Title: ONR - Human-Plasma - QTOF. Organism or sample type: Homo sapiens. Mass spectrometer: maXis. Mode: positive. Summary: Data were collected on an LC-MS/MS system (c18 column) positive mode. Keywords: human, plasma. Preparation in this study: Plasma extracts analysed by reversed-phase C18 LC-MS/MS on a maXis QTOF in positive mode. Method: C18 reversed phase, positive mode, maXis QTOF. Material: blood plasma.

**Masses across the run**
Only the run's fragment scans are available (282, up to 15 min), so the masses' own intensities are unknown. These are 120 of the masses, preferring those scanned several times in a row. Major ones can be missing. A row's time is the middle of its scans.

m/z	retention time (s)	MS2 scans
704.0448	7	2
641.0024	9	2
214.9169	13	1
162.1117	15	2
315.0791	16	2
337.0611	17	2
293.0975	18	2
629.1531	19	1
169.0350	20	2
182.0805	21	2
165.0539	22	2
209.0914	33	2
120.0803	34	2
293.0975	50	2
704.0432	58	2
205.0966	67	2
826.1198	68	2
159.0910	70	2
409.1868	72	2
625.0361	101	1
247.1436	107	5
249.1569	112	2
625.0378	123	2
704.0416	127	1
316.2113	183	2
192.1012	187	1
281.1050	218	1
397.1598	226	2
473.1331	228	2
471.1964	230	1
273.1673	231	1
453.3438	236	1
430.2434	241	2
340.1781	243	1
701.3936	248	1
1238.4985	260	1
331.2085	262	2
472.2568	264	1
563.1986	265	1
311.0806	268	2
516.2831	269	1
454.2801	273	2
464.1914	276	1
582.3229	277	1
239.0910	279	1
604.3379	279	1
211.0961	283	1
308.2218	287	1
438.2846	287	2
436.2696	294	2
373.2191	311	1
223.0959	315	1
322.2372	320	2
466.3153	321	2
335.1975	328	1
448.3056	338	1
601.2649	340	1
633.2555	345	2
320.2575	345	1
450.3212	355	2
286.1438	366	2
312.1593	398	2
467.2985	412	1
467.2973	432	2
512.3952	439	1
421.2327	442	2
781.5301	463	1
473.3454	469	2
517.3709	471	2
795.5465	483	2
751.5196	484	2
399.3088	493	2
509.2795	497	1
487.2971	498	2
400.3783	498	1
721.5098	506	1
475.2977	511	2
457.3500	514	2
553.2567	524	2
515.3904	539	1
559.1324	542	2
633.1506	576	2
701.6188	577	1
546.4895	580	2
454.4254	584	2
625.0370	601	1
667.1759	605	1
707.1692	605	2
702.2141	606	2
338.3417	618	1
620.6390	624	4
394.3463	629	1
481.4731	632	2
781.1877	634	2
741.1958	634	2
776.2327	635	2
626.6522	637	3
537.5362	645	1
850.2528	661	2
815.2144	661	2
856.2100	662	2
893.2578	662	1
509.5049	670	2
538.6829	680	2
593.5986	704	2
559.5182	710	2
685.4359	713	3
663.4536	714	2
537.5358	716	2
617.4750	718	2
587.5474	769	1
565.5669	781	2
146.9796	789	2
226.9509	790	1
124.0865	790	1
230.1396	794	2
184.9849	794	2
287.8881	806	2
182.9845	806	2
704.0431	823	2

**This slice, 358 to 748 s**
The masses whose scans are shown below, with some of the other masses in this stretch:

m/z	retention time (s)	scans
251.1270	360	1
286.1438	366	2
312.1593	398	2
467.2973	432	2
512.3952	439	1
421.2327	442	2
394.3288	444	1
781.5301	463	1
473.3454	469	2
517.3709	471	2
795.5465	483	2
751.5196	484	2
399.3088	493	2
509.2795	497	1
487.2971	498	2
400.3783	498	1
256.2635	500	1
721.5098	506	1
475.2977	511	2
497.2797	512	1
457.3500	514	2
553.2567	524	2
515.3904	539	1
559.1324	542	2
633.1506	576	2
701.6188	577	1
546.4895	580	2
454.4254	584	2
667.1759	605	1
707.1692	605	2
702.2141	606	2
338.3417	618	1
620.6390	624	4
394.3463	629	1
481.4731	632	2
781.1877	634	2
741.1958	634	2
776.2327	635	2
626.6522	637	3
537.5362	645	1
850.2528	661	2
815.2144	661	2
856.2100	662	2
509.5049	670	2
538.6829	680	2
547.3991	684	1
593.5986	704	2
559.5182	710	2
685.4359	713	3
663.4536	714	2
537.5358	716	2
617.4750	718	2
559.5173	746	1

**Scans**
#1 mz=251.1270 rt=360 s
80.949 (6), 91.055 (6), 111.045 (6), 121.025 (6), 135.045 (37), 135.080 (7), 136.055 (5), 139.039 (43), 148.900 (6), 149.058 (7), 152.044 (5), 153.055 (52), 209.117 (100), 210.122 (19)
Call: Best ion formula, uncertain: C14H19O4+. This spectrum alone may not be enough to confirm it. (p = 0.78).
Peak formulas, by exact mass: m/z 209.117 C12H17O3+ | m/z 153.055 C8H9O3+ | m/z 139.039 C7H7O3+ | m/z 135.080 C9H11O+ | m/z 111.045 C6H7O2+

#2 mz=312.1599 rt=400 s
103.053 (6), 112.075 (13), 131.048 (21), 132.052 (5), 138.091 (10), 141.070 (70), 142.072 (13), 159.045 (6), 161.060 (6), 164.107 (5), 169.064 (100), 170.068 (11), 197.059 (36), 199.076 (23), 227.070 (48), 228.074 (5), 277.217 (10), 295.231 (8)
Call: Likely Piperettine, O=C(C=CC=CC=Cc1ccc2c(c1)OCO2)N1CCCCC1 (C19H21NO3, [M+H]+). (p = 0.70). Likely class: Benzodioxoles.
Chance of each structure for C19H21NO3 [M+H]+: Piperettine, O=C(C=CC=CC=Cc1ccc2c(c1)OCO2)N1CCCCC1 0.70 | something else 0.30
Peak formulas, by exact mass: m/z 227.070 C14H11O3+ | m/z 197.059 C13H9O2+ | m/z 169.064 C12H9O+ | m/z 164.107 C10H14NO+ | m/z 161.060 C10H9O2+ | m/z 141.070 C11H9+ | m/z 138.091 C8H12NO+ | m/z 131.048 C9H7O+ | m/z 112.075 C6H10NO+ | m/z 103.053 C8H7+

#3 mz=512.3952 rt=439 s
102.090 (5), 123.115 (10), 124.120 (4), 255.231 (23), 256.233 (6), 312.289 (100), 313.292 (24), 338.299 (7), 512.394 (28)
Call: Best ion formula, uncertain: C29H54NO6+. A better scan would help confirm this. (p = 0.73).
Chance of each structure for C29H53NO6 [M+H]+: CCCCCCCCCCCCCC(=O)OCCN1C(C)(C)CC(OC(=O)CCC(=O)O)CC1(C)C (in silico) 0.11 | something else 0.89
Peak formulas, by exact mass: m/z 512.394 precursor | m/z 312.289 C19H38NO2+ | m/z 255.231 C16H31O2+ | m/z 123.115 C9H15+ | m/z 102.090 C5H12NO+

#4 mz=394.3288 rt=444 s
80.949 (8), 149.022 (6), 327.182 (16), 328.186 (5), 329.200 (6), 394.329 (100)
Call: Best ion formula, uncertain: C22H45NNaO3+. This ion alone may not settle the call.

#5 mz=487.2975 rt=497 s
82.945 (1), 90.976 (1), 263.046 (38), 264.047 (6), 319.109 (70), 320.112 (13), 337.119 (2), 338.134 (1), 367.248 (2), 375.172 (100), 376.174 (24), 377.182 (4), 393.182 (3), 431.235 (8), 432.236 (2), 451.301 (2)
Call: [M+H]+ of C29H43O4P; best candidate, uncertain: CC(C)(C)c1cc2c(c(C(C)(C)C)c1)OP(=O)(O)Oc1c(cc(C(C)(C)C)cc1C(C)(C)C)C2. (p = 0.58).
Chance of each structure for C29H43O4P [M+H]+: CC(C)(C)c1cc2c(c(C(C)(C)C)c1)OP(=O)(O)Oc1c(cc(C(C)(C)C)cc1C(C)(C)C)C2 0.58 | something else 0.42
Peak formulas, by exact mass: m/z 431.235 C25H36O4P+ | m/z 375.172 C21H28O4P+ | m/z 319.109 C17H20O4P+ | m/z 263.046 C13H12O4P+

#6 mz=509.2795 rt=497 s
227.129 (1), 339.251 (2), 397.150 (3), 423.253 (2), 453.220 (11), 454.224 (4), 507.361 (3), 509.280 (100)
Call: Comes out with scan 5, and the two masses fit one molecule, C29H43O4P, as [M+H]+ there and [M+Na]+ here. That would make the ion C29H43NaO4P+.

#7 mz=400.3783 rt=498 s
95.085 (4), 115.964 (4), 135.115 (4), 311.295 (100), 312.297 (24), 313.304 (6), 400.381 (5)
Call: Ion formula C24H50NO3+; adduct and structure open. A better scan would help confirm this.

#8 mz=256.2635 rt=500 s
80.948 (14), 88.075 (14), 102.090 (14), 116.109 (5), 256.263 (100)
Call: Likely formula C16H33NO ([M+H]+, ion C16H34NO+). (p = 0.85).
Chance of each structure for C16H33NO [M+H]+: Palmitamide, CCCCCCCCCCCCCCCC(N)=O 0.38 | something else 0.62
Peak formulas, by exact mass: m/z 256.263 precursor | m/z 102.090 C5H12NO+ | m/z 88.075 C4H10NO+

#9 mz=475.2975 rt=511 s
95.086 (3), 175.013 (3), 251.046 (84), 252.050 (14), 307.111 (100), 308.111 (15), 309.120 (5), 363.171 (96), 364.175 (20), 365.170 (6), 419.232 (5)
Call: Likely formula C28H43O4P ([M+H]+, ion C28H44O4P+). (p = 0.90). Likely class: Organic phosphoric acids and derivatives.
Peak formulas, by exact mass: m/z 419.232 C24H36O4P+ | m/z 363.171 C20H28O4P+ | m/z 251.046 C12H12O4P+

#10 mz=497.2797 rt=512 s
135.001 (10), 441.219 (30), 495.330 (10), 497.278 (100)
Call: Appears at about the same time as scan 9, and together they fit one molecule, C28H43O4P, as [M+H]+ there and [M+Na]+ here. Going by this scan only: Best ion formula, uncertain: C32H37N2O3+. A better scan would help confirm this.

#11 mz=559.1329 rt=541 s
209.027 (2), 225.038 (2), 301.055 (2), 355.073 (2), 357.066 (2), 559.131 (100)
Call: Likely siloxane background ion. A better scan would help confirm this. (p = 0.93)

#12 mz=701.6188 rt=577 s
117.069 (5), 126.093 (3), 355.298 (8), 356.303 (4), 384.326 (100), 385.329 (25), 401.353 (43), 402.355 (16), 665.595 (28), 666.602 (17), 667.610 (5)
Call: Best ion formula, uncertain: C44H81N2O4+. (p = 0.67).
Chance of each structure for C44H80N2O4 [M+H]+: CCCCCCC(O)CCCCCCCCCCC(=O)NCc1cccc(CNC(=O)CCCCCCCCCCC(O)CCCCCC)c1 0.28 | CCCCCCC(O)CCCCCCCCCCC(=O)NCc1ccc(CNC(=O)CCCCCCCCCCC(O)CCCCCC)cc1 0.17 | CCCCCCCC(O)CCCCCCCCCC(=O)NCc1cccc(CNC(=O)CCCCCCCCCC(O)CCCCCCC)c1 0.03 | something else 0.52
Peak formulas, by exact mass: m/z 666.602 C44H78N2O2+• | m/z 665.595 C44H77N2O2+ | m/z 401.353 C26H45N2O+ | m/z 384.326 C26H42NO+ | m/z 355.298 C25H39O+ | m/z 117.069 C9H9+

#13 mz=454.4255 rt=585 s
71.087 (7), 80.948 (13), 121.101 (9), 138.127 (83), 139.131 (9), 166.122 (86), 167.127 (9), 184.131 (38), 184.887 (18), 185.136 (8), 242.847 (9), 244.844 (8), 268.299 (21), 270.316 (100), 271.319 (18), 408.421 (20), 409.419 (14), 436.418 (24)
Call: Precursor loses CH2O2 to 408.421. Small ions: 138.127 C9H16N+, 121.101 C9H13+. No confident formula. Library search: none.

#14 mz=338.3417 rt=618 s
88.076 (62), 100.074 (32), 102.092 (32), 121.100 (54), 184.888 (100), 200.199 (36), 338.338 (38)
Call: Ion formula C22H44NO+; adduct and structure open. A better scan would help confirm this.

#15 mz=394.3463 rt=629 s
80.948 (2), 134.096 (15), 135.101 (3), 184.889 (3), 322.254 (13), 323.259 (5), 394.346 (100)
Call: Ion formula C28H44N+; adduct and structure open. A better scan would help confirm this.

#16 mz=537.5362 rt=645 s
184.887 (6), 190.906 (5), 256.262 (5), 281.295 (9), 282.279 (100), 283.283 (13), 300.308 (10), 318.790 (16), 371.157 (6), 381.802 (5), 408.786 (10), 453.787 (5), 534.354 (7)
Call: Tentatively N-[2-(hexadecanoylamino)ethyl]hexadecanamide, CCCCCCCCCCCCCCCC(=O)NCCNC(=O)CCCCCCCCCCCCCCC or a related isomer (C34H68N2O2, [M+H]+). (p = 0.61).
Peak formulas, by exact mass: m/z 282.279 C18H36NO+ | m/z 281.295 C18H37N2+ | m/z 256.262 C16H34NO+

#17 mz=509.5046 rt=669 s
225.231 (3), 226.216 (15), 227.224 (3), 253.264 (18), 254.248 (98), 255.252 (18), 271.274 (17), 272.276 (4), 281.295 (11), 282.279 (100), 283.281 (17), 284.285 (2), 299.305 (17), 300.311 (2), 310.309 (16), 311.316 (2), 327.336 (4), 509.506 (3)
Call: Tentatively N-[2-(tetradecanoylamino)ethyl]hexadecanamide, CCCCCCCCCCCCCCCC(=O)NCCNC(=O)CCCCCCCCCCCCC or a related isomer (C32H64N2O2, [M+H]+). (p = 0.50). Likely class: Fatty Acyls.
Peak formulas, by exact mass: m/z 509.506 precursor | m/z 327.336 C20H43N2O+ | m/z 310.309 C20H40NO+ | m/z 299.305 C18H39N2O+ | m/z 282.279 C18H36NO+ | m/z 281.295 C18H37N2+ | m/z 271.274 C16H35N2O+ | m/z 254.248 C16H32NO+ | m/z 253.264 C16H33N2+ | m/z 226.216 C14H28NO+

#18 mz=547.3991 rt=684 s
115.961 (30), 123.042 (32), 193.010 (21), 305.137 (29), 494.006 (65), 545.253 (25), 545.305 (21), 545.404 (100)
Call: Ion formula C33H55O6+; adduct and structure open. A better scan would help confirm this. Much of the strong signal is not assigned to this ion.

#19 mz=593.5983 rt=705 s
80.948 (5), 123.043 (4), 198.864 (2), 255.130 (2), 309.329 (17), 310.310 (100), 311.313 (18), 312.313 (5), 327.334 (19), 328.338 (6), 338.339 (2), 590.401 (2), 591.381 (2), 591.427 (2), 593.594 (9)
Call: Tentatively CCCCCCCCCCCCCCCCCC(=O)NCCNC(=O)CCCCCCCCCCCCCCCCC or a related isomer (C38H76N2O2, [M+H]+). A better scan would help confirm this. (p = 0.61).
Peak formulas, by exact mass: m/z 593.594 precursor | m/z 327.334 C20H43N2O+ | m/z 310.310 C20H40NO+

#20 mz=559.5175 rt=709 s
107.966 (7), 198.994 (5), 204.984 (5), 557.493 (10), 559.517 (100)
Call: Likely inorganic or metal-containing ion. A better scan would help confirm this. (p = 0.78)

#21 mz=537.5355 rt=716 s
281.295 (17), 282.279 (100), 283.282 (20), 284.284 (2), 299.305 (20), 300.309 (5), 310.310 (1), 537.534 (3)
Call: Tentatively N-[2-(hexadecanoylamino)ethyl]hexadecanamide, CCCCCCCCCCCCCCCC(=O)NCCNC(=O)CCCCCCCCCCCCCCC or a related isomer (C34H68N2O2, [M+H]+). (p = 0.68). Likely class: Fatty Acyls.
Peak formulas, by exact mass: m/z 537.534 precursor | m/z 299.305 C18H39N2O+ | m/z 282.279 C18H36NO+ | m/z 281.295 C18H37N2+

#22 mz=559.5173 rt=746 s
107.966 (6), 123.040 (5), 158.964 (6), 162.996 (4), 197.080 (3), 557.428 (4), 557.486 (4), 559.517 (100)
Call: Likely inorganic or metal-containing ion. A better scan would help confirm this. (p = 0.78)

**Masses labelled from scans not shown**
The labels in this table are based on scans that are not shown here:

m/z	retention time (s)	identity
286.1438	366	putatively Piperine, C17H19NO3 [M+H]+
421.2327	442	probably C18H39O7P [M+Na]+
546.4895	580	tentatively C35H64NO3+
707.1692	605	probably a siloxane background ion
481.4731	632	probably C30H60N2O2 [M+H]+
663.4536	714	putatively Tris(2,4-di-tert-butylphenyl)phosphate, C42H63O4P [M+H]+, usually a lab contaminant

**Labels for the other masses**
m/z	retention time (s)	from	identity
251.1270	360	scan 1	tentatively C14H19O4+
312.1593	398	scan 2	likely Piperettine, C19H21NO3 [M+H]+
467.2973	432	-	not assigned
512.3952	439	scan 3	tentatively C29H54NO6+
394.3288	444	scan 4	tentatively C22H45NNaO3+
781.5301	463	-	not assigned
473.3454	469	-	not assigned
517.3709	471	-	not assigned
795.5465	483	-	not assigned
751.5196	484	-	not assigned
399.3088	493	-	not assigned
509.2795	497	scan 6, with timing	probably [M+Na]+ of the molecule that gives 487.2971 (C29H43O4P), usually a lab contaminant
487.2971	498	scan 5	tentatively CC(C)(C)c1cc2c(c(C(C)(C)C)c1)OP(=O)(O)Oc1c(cc(C(C)(C)C)cc1C(C)(C)C)C2, C29H43O4P [M+H]+, usually a lab contaminant
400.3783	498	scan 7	probably C24H50NO3+
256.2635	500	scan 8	probably C16H33NO [M+H]+
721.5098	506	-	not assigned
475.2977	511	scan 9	probably C28H43O4P [M+H]+
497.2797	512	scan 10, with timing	tentatively C32H37N2O3+, though it may just be [M+Na]+ of the molecule that gives 475.2977 (C28H43O4P)
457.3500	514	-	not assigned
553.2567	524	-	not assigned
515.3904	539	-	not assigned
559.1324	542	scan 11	probably a siloxane background ion
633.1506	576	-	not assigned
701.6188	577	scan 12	tentatively C44H81N2O4+
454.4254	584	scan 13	not assigned
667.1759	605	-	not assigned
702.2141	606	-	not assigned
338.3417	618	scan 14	probably C22H44NO+
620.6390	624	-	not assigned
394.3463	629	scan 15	probably C28H44N+
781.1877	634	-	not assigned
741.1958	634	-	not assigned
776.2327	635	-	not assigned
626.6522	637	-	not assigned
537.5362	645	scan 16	tentatively N-[2-(hexadecanoylamino)ethyl]hexadecanamide or an isomer, C34H68N2O2 [M+H]+, usually a lab contaminant
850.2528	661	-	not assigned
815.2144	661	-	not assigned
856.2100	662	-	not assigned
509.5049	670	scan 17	tentatively N-[2-(tetradecanoylamino)ethyl]hexadecanamide or an isomer, C32H64N2O2 [M+H]+, usually a lab contaminant
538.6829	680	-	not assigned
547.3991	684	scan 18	probably C33H55O6+ (the spectrum may be mixed)
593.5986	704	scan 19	tentatively CCCCCCCCCCCCCCCCCC(=O)NCCNC(=O)CCCCCCCCCCCCCCCCC or an isomer, C38H76N2O2 [M+H]+, usually a lab contaminant
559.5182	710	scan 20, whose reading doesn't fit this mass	not assigned
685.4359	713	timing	probably [M+Na]+ of the molecule that gives 663.4536 (putatively Tris(2,4-di-tert-butylphenyl)phosphate), usually a lab contaminant
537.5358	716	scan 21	tentatively N-[2-(hexadecanoylamino)ethyl]hexadecanamide or an isomer, C34H68N2O2 [M+H]+, usually a lab contaminant
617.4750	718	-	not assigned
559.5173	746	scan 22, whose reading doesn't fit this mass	not assigned

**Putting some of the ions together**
- At 498 s, 2 masses probably come from one molecule, tentatively CC(C)(C)c1cc2c(c(C(C)(C)C)c1)OP(=O)(O)Oc1c(cc(C(C)(C)C)cc1C(C)(C)C)C2 (C29H43O4P), usually a lab contaminant: 487.2971 [M+H]+ and 509.2795 [M+Na]+.
- At 714 s, 2 masses probably come from one molecule, putatively Tris(2,4-di-tert-butylphenyl)phosphate (C42H63O4P), usually a lab contaminant: 663.4536 [M+H]+ and 685.4359 [M+Na]+.